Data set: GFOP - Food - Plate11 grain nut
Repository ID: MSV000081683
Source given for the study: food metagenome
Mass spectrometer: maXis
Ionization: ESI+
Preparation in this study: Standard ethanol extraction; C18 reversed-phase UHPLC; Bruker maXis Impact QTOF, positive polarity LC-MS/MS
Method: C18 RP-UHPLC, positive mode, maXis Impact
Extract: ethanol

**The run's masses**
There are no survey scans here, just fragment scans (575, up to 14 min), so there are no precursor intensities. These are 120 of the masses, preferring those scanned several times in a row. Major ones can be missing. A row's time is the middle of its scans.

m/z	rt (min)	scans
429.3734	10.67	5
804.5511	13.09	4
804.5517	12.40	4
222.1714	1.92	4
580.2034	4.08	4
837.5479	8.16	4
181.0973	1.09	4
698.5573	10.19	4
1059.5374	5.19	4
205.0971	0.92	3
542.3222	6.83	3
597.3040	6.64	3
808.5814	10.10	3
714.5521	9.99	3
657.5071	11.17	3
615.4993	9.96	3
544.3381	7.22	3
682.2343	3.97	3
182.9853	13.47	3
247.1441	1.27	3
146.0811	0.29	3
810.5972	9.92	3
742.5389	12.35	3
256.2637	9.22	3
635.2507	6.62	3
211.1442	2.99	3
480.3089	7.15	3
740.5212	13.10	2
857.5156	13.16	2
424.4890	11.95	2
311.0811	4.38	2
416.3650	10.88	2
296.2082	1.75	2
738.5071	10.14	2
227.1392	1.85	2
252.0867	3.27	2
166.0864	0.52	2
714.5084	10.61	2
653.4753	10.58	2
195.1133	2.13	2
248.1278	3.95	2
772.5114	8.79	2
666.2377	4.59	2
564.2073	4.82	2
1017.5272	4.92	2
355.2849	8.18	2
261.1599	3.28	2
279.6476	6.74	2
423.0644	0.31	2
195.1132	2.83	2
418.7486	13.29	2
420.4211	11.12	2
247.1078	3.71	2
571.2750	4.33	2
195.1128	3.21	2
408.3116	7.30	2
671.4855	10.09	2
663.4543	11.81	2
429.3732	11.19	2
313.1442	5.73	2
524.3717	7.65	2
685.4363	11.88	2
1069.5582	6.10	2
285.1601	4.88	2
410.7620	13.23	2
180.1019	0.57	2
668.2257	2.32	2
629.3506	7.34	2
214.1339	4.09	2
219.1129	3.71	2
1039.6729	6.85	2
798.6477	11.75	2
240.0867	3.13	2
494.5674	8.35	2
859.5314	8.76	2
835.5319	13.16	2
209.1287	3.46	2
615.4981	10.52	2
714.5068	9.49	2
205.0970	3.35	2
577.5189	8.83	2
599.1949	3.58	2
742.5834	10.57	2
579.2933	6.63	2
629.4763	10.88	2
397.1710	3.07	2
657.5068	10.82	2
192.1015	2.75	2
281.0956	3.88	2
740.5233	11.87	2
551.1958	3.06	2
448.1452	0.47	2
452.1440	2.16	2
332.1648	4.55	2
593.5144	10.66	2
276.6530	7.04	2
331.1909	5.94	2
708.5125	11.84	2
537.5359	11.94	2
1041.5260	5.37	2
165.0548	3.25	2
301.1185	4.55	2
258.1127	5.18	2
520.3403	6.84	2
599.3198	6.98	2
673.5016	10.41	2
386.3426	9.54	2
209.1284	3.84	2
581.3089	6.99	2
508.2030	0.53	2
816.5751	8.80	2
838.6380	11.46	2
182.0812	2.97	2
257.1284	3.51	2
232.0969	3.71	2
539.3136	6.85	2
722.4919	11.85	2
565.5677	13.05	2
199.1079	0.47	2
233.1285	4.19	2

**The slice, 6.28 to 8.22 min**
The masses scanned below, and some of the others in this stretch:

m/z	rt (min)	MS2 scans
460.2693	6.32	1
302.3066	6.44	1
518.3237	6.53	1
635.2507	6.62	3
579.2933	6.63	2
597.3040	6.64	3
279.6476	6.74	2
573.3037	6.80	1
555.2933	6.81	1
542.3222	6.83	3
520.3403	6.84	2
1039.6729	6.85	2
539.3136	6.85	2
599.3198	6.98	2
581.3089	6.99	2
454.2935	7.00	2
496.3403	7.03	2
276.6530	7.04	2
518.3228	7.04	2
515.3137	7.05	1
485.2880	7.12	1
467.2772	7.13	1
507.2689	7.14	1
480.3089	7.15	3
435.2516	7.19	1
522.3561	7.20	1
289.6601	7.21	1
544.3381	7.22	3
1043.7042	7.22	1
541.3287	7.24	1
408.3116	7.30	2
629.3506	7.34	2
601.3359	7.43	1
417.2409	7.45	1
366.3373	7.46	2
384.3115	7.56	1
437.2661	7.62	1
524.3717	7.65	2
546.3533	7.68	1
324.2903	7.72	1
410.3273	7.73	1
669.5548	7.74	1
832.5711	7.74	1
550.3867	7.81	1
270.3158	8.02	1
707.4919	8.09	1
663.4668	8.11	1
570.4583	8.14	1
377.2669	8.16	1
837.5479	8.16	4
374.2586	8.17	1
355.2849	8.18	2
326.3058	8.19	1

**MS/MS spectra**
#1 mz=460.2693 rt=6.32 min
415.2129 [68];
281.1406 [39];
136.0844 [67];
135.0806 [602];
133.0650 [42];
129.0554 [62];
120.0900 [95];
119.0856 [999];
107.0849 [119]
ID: Small ions: 135.0806 C9H11O+, 129.0554 C6H9O3+, 119.0856 C9H11+. No confident formula. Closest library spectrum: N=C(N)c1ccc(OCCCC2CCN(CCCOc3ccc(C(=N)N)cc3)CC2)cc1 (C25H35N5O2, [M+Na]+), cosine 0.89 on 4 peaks; too weak to name it.

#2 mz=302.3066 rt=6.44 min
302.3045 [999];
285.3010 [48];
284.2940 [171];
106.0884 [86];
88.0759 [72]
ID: The ion is C18H40NO2+.

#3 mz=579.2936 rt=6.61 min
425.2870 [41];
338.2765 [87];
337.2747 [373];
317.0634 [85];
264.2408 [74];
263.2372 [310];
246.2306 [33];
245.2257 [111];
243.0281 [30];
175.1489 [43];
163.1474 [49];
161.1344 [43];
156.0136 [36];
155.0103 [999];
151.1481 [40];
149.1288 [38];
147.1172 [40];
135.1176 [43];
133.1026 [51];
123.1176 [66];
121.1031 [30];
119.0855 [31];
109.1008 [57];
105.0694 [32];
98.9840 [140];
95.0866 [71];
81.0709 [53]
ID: Tentative composition C27H48O11P+. Likely class: Glycerophospholipids.
Annotated peaks:
81.0709 C6H9+
95.0866 C7H11+
98.9840 H4O4P+
109.1008 C8H13+
123.1176 C9H15+
135.1176 C10H15+
147.1172 C11H15+
151.1481 C11H19+
155.0103 C3H8O5P+
175.1489 C13H19+
263.2372 C18H31O+
317.0634 C9H18O10P+
337.2747 C21H37O3+

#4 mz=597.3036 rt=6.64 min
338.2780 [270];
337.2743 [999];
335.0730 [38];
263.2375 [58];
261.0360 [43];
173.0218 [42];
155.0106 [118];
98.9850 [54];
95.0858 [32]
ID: A weak lead: LPI 18:2, C27H49O12P, [M+H]+.
Annotated peaks:
98.9850 H4O4P+
155.0106 C3H8O5P+
173.0218 C3H10O6P+
263.2375 C18H31O+
337.2743 C21H37O3+

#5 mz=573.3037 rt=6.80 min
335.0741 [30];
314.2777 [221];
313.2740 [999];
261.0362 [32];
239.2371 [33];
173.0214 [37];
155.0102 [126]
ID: Probably LPI 16:0, C25H49O12P, as [M+H]+.
Annotated peaks:
155.0102 C3H8O5P+
313.2740 C19H37O3+

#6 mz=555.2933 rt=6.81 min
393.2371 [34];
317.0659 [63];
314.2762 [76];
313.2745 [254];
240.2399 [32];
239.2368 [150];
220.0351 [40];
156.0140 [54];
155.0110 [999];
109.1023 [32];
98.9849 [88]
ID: Probably LPI 16:0, C25H49O12P, as [M+H-H2O]+.
Annotated peaks:
98.9849 H4O4P+
155.0110 C3H8O5P+
239.2368 C16H31O+
313.2745 C19H37O3+

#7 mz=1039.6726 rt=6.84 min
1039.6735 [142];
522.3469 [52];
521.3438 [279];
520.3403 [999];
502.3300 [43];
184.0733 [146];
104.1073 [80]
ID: Tentative composition C52H101N2O14P2+. Some main peaks are unassigned, so the spectrum may be mixed.

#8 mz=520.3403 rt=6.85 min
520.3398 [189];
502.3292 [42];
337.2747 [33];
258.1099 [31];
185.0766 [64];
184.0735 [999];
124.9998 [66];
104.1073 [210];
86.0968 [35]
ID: LPC 18:2, C26H50NO7P, [M+H]+; lysophosphatidylcholine by its class-specific fragments.
Annotated peaks:
104.1073 C5H14NO+
124.9998 C2H6O4P+
184.0735 C5H15NO4P+
502.3292 C26H49NO6P+ (loss of H2O)
520.3398 C26H51NO7P+ (precursor)

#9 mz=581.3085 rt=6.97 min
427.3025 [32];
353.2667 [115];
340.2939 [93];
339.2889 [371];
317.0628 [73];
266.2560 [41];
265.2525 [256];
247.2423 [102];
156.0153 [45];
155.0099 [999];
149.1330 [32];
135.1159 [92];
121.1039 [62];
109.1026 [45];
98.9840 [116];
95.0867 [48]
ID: A weak lead: LPI 18:1, C27H51O12P, [M+H-H2O]+.
Annotated peaks:
98.9840 H4O4P+
155.0099 C3H8O5P+
247.2423 C18H31+
265.2525 C18H33O+
317.0628 C9H18O10P+
339.2889 C21H39O3+

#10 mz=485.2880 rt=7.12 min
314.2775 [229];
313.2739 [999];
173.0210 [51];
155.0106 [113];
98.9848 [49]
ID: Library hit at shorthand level: LPG 16:0 | C22H45O9P | [M+H]+. Belongs to lysophosphatidylglycerol.
Annotated peaks:
155.0106 C3H8O5P+
173.0210 C3H10O6P+
313.2739 C19H37O3+

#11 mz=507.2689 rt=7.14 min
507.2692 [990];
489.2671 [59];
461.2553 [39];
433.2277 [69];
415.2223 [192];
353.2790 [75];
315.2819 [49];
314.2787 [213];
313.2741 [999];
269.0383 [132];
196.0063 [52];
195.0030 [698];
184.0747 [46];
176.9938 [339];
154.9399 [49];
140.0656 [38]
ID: Elutes with scan 10, and the two masses fit one molecule, C22H45O9P, as [M+H]+ there and [M+Na]+ here. Probably LPG 16:0, C22H45O9P, as [M+Na]+. This ion alone may not settle the call.
Annotated peaks:
195.0030 C3H9NaO6P+
313.2741 C19H37O3+
415.2223 C19H37NaO6P+ (loss of C3H8O3)
507.2692 C22H45NaO9P+ (precursor)

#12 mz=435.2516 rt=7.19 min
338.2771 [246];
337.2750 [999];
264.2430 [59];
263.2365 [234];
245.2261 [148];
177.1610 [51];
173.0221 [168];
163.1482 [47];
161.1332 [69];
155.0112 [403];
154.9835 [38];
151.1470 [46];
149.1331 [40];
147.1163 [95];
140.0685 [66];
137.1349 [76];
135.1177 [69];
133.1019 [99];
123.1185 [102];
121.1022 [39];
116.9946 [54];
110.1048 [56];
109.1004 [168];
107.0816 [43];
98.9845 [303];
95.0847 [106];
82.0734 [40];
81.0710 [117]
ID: A weak lead: LPA 18:2, C21H39O7P, [M+H]+.
Annotated peaks:
98.9845 H4O4P+
109.1004 C8H13+
133.1019 C10H13+
135.1177 C10H15+
147.1163 C11H15+
155.0112 C3H8O5P+
161.1332 C12H17+
163.1482 C12H19+
173.0221 C3H10O6P+
245.2261 C18H29+
263.2365 C18H31O+
337.2750 C21H37O3+ (loss of H3PO4)

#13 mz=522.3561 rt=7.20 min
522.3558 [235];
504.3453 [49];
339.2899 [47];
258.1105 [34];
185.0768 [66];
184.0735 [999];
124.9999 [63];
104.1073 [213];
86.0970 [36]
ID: Level 3: LPC 18:1 | C26H52NO7P | [M+H]+.
Annotated peaks:
104.1073 C5H14NO+
124.9999 C2H6O4P+
184.0735 C5H15NO4P+
339.2899 C21H39O3+
504.3453 C26H51NO6P+ (loss of H2O)
522.3558 C26H53NO7P+ (precursor)

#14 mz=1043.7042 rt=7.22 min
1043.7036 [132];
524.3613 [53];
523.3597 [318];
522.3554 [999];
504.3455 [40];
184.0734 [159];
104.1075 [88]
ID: Elutes with scan 13, and together they fit one molecule, C26H52NO7P, as [M+H]+ there and [2M+H]+ here. So this ion is probably C52H105N2O14P2+.

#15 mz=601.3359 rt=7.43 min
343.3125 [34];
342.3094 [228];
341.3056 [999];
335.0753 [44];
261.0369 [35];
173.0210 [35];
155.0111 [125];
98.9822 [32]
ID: Probably LPI 18:0, C27H53O12P, as [M+H]+.
Annotated peaks:
155.0111 C3H8O5P+
335.0753 C9H20O11P+
341.3056 C21H41O3+

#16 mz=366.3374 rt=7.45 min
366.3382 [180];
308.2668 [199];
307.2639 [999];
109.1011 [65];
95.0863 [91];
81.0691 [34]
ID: A weak lead: FA 18:2 ester of choline, C23H44NO2, [M]+.
Annotated peaks:
95.0863 C7H11+
109.1011 C8H13+
307.2639 C20H35O2+ (loss of C3H9N)
366.3382 C23H44NO2+ (precursor)

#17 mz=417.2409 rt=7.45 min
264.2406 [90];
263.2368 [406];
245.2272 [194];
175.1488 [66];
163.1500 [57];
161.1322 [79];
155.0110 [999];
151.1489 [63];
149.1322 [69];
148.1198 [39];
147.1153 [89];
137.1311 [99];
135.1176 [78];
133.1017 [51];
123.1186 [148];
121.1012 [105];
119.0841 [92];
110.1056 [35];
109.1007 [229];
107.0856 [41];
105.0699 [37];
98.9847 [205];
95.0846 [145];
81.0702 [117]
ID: Tentative composition C21H38O6P+.
Possible structures for C21H37O6P [M+H]+ (probability):
CPA(18:2(9Z,12Z)/0:0), CCCCCC=CCC=CCCCCCCCC(=O)OCC1COP(=O)(O)O1 43%
none of these 57%
Annotated peaks:
81.0702 C6H9+
98.9847 H4O4P+
107.0856 C8H11+
109.1007 C8H13+
121.1012 C9H13+
133.1017 C10H13+
135.1176 C10H15+
149.1322 C11H17+
151.1489 C11H19+
155.0110 C3H8O5P+
161.1322 C12H17+
175.1488 C13H19+
245.2272 C18H29+
263.2368 C18H31O+

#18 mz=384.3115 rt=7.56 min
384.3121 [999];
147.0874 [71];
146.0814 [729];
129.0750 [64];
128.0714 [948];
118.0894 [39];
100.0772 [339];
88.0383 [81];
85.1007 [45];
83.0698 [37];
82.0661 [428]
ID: Small ions: 146.0814 C6H12NO3+, 128.0714 C6H10NO2+. No confident formula. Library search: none.

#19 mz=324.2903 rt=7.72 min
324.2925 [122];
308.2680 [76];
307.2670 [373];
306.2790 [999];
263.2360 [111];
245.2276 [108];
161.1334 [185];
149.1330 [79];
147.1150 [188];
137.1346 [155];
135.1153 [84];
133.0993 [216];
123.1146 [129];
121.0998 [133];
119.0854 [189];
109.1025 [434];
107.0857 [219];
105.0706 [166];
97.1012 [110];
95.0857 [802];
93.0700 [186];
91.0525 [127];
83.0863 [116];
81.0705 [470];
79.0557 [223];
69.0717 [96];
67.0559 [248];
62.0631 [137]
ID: Likely formula C20H37NO2 ([M+H]+, ion C20H38NO2+).
Annotated peaks:
81.0705 C6H9+
83.0863 C6H11+
93.0700 C7H9+
95.0857 C7H11+
97.1012 C7H13+
105.0706 C8H9+
107.0857 C8H11+
119.0854 C9H11+
149.1330 C11H17+
161.1334 C12H17+
245.2276 C18H29+
306.2790 C20H36NO+ (loss of H2O)
324.2925 C20H38NO2+ (precursor)

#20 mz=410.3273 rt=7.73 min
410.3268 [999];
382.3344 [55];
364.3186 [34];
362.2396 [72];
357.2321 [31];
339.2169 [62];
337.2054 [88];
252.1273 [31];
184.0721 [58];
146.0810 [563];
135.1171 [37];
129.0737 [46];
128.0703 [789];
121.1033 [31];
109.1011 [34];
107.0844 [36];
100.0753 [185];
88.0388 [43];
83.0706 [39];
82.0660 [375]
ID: Likely formula C24H43NO4 ([M+H]+, ion C24H44NO4+). Likely class: Carboxylic acids and derivatives.
Possible structures for C24H43NO4 [M+H]+ (probability):
CCCCCCCCC=CCCCCCCCC(=O)OC1CC(C(=O)O)N(C)C1 (in silico) 13%
CCCCCCCCC=CCCCCCCCC(=O)OC1CCNC(C(=O)O)C1 (in silico) 4%
none of these 83%
Annotated peaks:
82.0660 C5H8N+
88.0388 C3H6NO2+
100.0753 C5H10NO+
109.1011 C8H13+
128.0703 C6H10NO2+
135.1171 C10H15+
146.0810 C6H12NO3+
410.3268 C24H44NO4+ (precursor)

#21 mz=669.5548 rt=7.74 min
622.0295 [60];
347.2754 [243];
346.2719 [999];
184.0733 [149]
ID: Comes out with scan 19, and together they fit one molecule, C20H37NO2, as [M+H]+ there and [2M+Na]+ here. So this ion is probably C40H74N2NaO4+.
Annotated peaks:
346.2719 C20H37NNaO2+

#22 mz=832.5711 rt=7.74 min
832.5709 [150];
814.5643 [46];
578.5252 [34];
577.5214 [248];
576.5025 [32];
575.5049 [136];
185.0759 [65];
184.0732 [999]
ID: Tentatively CCCCCCC=CCCCCCCCC(=O)OCC(COP(=O)([O-])OCC[N+](C)(C)C)OC(=O)CCCCCCC1C(O)CC(O)C1C=CC(O)CCCCC or a related isomer (C44H82NO11P, [M+H]+).
Annotated peaks:
184.0732 C5H15NO4P+
575.5049 C37H67O4+
577.5214 C37H69O4+
832.5709 C44H83NO11P+ (precursor)

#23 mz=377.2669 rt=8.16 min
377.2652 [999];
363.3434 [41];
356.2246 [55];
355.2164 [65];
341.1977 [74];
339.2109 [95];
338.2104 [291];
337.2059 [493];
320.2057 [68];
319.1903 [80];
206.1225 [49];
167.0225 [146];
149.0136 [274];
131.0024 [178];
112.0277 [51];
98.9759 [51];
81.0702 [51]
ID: The ion is C21H38NaO4+. This ion alone may not settle the call. Some main peaks are unassigned, so the spectrum may be mixed.

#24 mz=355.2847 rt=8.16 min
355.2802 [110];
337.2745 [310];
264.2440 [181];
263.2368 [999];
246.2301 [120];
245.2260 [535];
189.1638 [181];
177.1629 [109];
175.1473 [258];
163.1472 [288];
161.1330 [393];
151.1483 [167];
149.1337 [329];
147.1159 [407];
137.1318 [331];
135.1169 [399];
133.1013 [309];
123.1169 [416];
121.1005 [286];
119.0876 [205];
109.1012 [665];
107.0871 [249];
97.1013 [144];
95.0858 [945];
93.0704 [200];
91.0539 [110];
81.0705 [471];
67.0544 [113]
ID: Likely formula C21H38O4 ([M+H]+, ion C21H39O4+).
Annotated peaks:
67.0544 C5H7+
81.0705 C6H9+
91.0539 C7H7+
93.0704 C7H9+
95.0858 C7H11+
97.1013 C7H13+
109.1012 C8H13+
121.1005 C9H13+
123.1169 C9H15+
133.1013 C10H13+
135.1169 C10H15+
137.1318 C10H17+
149.1337 C11H17+
151.1483 C11H19+
161.1330 C12H17+
189.1638 C14H21+
245.2260 C18H29+
263.2368 C18H31O+ (loss of C3H8O3)
337.2745 C21H37O3+ (loss of H2O)

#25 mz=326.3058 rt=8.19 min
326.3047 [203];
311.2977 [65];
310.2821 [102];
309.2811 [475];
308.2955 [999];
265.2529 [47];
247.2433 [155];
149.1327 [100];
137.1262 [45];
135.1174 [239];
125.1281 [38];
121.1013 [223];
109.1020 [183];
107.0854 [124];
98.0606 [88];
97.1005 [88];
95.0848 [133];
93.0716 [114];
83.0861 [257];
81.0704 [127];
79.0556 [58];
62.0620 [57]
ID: A weak lead: NAE 18:1, C20H39NO2, [M+H]+.
Annotated peaks:
81.0704 C6H9+
83.0861 C6H11+
95.0848 C7H11+
97.1005 C7H13+
98.0606 C5H8NO+
107.0854 C8H11+
109.1020 C8H13+
121.1013 C9H13+
135.1174 C10H15+
149.1327 C11H17+
247.2433 C18H31+
265.2529 C18H33O+ (loss of C2H7NO)
308.2955 C20H38NO+ (loss of H2O)
326.3047 C20H40NO2+ (precursor)

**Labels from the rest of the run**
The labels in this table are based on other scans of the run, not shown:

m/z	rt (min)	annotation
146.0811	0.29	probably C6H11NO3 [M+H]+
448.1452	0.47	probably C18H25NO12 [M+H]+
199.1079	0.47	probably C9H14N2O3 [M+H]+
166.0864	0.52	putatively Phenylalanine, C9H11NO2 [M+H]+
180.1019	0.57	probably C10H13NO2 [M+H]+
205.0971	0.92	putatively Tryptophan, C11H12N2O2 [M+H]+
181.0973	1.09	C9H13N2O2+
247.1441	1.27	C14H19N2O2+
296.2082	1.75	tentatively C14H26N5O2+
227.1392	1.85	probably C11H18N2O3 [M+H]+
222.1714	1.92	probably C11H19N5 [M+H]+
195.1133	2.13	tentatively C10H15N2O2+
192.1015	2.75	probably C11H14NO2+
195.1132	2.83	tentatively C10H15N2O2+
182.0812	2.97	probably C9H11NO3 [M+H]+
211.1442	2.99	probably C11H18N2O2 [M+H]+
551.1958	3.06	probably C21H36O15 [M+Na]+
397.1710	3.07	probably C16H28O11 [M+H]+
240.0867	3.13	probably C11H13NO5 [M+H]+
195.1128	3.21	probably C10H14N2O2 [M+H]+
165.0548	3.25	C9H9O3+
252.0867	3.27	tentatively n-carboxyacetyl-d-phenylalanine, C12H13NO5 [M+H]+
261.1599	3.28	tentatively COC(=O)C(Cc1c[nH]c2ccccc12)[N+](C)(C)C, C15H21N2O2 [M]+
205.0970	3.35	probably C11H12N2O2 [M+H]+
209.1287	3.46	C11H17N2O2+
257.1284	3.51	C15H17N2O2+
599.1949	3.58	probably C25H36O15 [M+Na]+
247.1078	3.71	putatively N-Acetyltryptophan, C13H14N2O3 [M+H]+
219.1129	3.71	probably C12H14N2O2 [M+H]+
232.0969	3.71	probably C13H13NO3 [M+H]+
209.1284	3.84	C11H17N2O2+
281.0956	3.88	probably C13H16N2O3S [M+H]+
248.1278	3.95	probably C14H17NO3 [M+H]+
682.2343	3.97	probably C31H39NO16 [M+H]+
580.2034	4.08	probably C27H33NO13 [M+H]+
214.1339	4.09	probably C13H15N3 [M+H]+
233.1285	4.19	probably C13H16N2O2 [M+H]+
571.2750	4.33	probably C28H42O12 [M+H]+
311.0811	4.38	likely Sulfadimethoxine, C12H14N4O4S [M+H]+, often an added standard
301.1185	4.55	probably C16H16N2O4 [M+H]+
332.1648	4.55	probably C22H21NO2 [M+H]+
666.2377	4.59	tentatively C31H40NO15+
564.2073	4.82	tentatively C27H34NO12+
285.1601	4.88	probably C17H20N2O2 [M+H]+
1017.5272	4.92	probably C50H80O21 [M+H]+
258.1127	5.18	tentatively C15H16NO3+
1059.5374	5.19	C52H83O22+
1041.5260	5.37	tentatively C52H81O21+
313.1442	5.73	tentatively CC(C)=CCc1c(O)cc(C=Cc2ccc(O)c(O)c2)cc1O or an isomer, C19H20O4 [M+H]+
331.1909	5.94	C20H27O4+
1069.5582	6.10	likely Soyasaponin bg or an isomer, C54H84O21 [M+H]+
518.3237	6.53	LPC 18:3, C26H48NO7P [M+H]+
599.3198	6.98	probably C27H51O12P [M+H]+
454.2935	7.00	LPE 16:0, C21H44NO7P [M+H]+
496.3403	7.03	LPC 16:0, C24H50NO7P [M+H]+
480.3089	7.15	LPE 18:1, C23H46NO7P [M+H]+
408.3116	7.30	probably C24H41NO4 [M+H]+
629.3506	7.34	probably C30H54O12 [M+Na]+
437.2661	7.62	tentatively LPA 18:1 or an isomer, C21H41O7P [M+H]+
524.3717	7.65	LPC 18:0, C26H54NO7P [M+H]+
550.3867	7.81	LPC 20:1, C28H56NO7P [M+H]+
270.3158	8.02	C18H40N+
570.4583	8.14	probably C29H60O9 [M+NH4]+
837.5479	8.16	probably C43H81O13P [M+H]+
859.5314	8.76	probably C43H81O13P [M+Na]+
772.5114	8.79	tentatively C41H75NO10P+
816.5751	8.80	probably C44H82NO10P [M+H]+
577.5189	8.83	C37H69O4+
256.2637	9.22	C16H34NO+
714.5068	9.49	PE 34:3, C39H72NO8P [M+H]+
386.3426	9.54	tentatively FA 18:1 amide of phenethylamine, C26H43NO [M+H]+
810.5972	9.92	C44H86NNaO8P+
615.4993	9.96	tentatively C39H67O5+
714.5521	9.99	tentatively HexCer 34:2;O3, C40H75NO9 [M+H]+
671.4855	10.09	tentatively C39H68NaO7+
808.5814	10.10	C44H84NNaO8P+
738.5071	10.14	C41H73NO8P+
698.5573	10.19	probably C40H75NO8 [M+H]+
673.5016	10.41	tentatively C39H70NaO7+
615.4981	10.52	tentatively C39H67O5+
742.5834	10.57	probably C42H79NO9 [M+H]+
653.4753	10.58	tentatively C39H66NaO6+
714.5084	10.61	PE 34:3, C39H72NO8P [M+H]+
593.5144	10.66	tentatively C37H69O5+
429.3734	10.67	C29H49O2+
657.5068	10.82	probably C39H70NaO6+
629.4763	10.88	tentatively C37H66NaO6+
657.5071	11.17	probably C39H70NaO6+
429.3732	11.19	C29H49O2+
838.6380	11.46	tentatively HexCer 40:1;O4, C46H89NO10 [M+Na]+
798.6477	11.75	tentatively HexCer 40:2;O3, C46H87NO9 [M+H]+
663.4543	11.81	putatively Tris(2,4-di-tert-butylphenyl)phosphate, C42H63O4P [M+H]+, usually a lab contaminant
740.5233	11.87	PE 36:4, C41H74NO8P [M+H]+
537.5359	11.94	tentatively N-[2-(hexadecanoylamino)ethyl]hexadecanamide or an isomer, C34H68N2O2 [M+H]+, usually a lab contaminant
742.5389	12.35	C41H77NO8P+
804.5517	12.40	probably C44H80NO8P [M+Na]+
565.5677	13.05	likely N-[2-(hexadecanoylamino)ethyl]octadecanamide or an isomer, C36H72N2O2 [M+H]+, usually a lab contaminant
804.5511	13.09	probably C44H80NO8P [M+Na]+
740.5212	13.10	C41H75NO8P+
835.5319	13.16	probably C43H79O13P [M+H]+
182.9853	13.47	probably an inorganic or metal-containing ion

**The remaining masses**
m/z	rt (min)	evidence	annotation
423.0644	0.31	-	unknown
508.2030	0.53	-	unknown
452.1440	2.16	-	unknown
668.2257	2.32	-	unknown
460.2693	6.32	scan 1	unknown
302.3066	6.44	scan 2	probably C18H40NO2+
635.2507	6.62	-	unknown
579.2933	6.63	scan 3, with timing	probably [M+H-H2O]+ of the molecule that gives 597.3040 (tentatively LPI 18:2)
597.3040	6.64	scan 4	tentatively LPI 18:2, C27H49O12P [M+H]+
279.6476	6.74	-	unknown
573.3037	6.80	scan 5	likely LPI 16:0, C25H49O12P [M+H]+
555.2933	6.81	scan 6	likely LPI 16:0, C25H49O12P [M+H-H2O]+
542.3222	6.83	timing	probably [M+Na]+ of the molecule that gives 520.3403 (LPC 18:2)
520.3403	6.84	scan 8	LPC 18:2, C26H50NO7P [M+H]+
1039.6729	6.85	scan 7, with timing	probably [2M+H]+ of the molecule that gives 520.3403 (LPC 18:2)
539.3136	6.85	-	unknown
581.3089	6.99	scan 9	tentatively LPI 18:1, C27H51O12P [M+H-H2O]+
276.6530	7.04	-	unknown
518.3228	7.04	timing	probably [M+Na]+ of the molecule that gives 496.3403 (LPC 16:0)
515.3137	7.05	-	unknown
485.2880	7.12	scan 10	putatively LPG 16:0, C22H45O9P [M+H]+
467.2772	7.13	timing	probably [M+H-H2O]+ of the molecule that gives 485.2880 (putatively LPG 16:0)
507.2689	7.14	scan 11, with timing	probably [M+Na]+ of the molecule that gives 485.2880 (putatively LPG 16:0)
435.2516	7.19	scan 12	tentatively LPA 18:2, C21H39O7P [M+H]+
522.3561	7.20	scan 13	LPC 18:1, C26H52NO7P [M+H]+
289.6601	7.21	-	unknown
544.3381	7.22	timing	probably [M+Na]+ of the molecule that gives 522.3561 (LPC 18:1)
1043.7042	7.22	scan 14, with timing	probably [2M+H]+ of the molecule that gives 522.3561 (LPC 18:1)
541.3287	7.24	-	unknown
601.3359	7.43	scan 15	likely LPI 18:0, C27H53O12P [M+H]+
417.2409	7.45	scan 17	tentatively C21H38O6P+
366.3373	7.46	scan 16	tentatively FA 18:2 ester of choline, C23H44NO2 [M]+
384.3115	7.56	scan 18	unknown
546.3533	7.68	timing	probably [M+Na]+ of the molecule that gives 524.3717 (LPC 18:0)
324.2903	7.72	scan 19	probably C20H37NO2 [M+H]+
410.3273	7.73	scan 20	probably C24H43NO4 [M+H]+
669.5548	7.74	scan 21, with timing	probably [2M+Na]+ of the molecule that gives 324.2903 (C20H37NO2)
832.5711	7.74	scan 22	tentatively CCCCCCC=CCCCCCCCC(=O)OCC(COP(=O)([O-])OCC[N+](C)(C)C)OC(=O)CCCCCCC1C(O)CC(O)C1C=CC(O)CCCCC or an isomer, C44H82NO11P [M+H]+
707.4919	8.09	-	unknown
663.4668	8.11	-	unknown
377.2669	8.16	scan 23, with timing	probably [M+Na]+ of the molecule that gives 355.2849 (C21H38O4)
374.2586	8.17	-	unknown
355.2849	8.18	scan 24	probably C21H38O4 [M+H]+
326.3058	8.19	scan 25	tentatively NAE 18:1, C20H39NO2 [M+H]+
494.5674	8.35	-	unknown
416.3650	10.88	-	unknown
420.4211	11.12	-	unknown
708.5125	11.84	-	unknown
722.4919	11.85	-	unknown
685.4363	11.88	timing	probably [M+Na]+ of the molecule that gives 663.4543 (putatively Tris(2,4-di-tert-butylphenyl)phosphate), usually a lab contaminant
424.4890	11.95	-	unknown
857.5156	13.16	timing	probably [M+Na]+ of the molecule that gives 835.5319 (C43H79O13P)
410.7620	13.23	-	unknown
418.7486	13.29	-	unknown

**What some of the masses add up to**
- At 6.64 min, 2 masses probably come from one molecule, tentatively LPI 18:2 (C27H49O12P): 597.3040 [M+H]+ and 579.2933 [M+H-H2O]+.
- At 6.84 min, 3 masses probably come from one molecule, LPC 18:2 (C26H50NO7P): 520.3403 [M+H]+, 542.3222 [M+Na]+ and 1039.6729 [2M+H]+.
- At 7.03 min, 2 masses probably come from one molecule, LPC 16:0 (C24H50NO7P): 496.3403 [M+H]+ and 518.3228 [M+Na]+.
- At 7.12 min, 3 masses probably come from one molecule, putatively LPG 16:0 (C22H45O9P): 485.2880 [M+H]+, 507.2689 [M+Na]+ and 467.2772 [M+H-H2O]+.
- At 7.20 min, 3 masses probably come from one molecule, LPC 18:1 (C26H52NO7P): 522.3561 [M+H]+, 544.3381 [M+Na]+ and 1043.7042 [2M+H]+.
- At 7.65 min, 2 masses probably come from one molecule, LPC 18:0 (C26H54NO7P): 524.3717 [M+H]+ and 546.3533 [M+Na]+.
- At 7.72 min, 2 masses probably come from one molecule, C20H37NO2: 324.2903 [M+H]+ and 669.5548 [2M+Na]+.
- At 8.18 min, 2 masses probably come from one molecule, C21H38O4: 355.2849 [M+H]+ and 377.2669 [M+Na]+.
- At 11.81 min, 2 masses probably come from one molecule, putatively Tris(2,4-di-tert-butylphenyl)phosphate (C42H63O4P), usually a lab contaminant: 663.4543 [M+H]+ and 685.4363 [M+Na]+.
- At 13.16 min, 2 masses probably come from one molecule, C43H79O13P: 835.5319 [M+H]+ and 857.5156 [M+Na]+.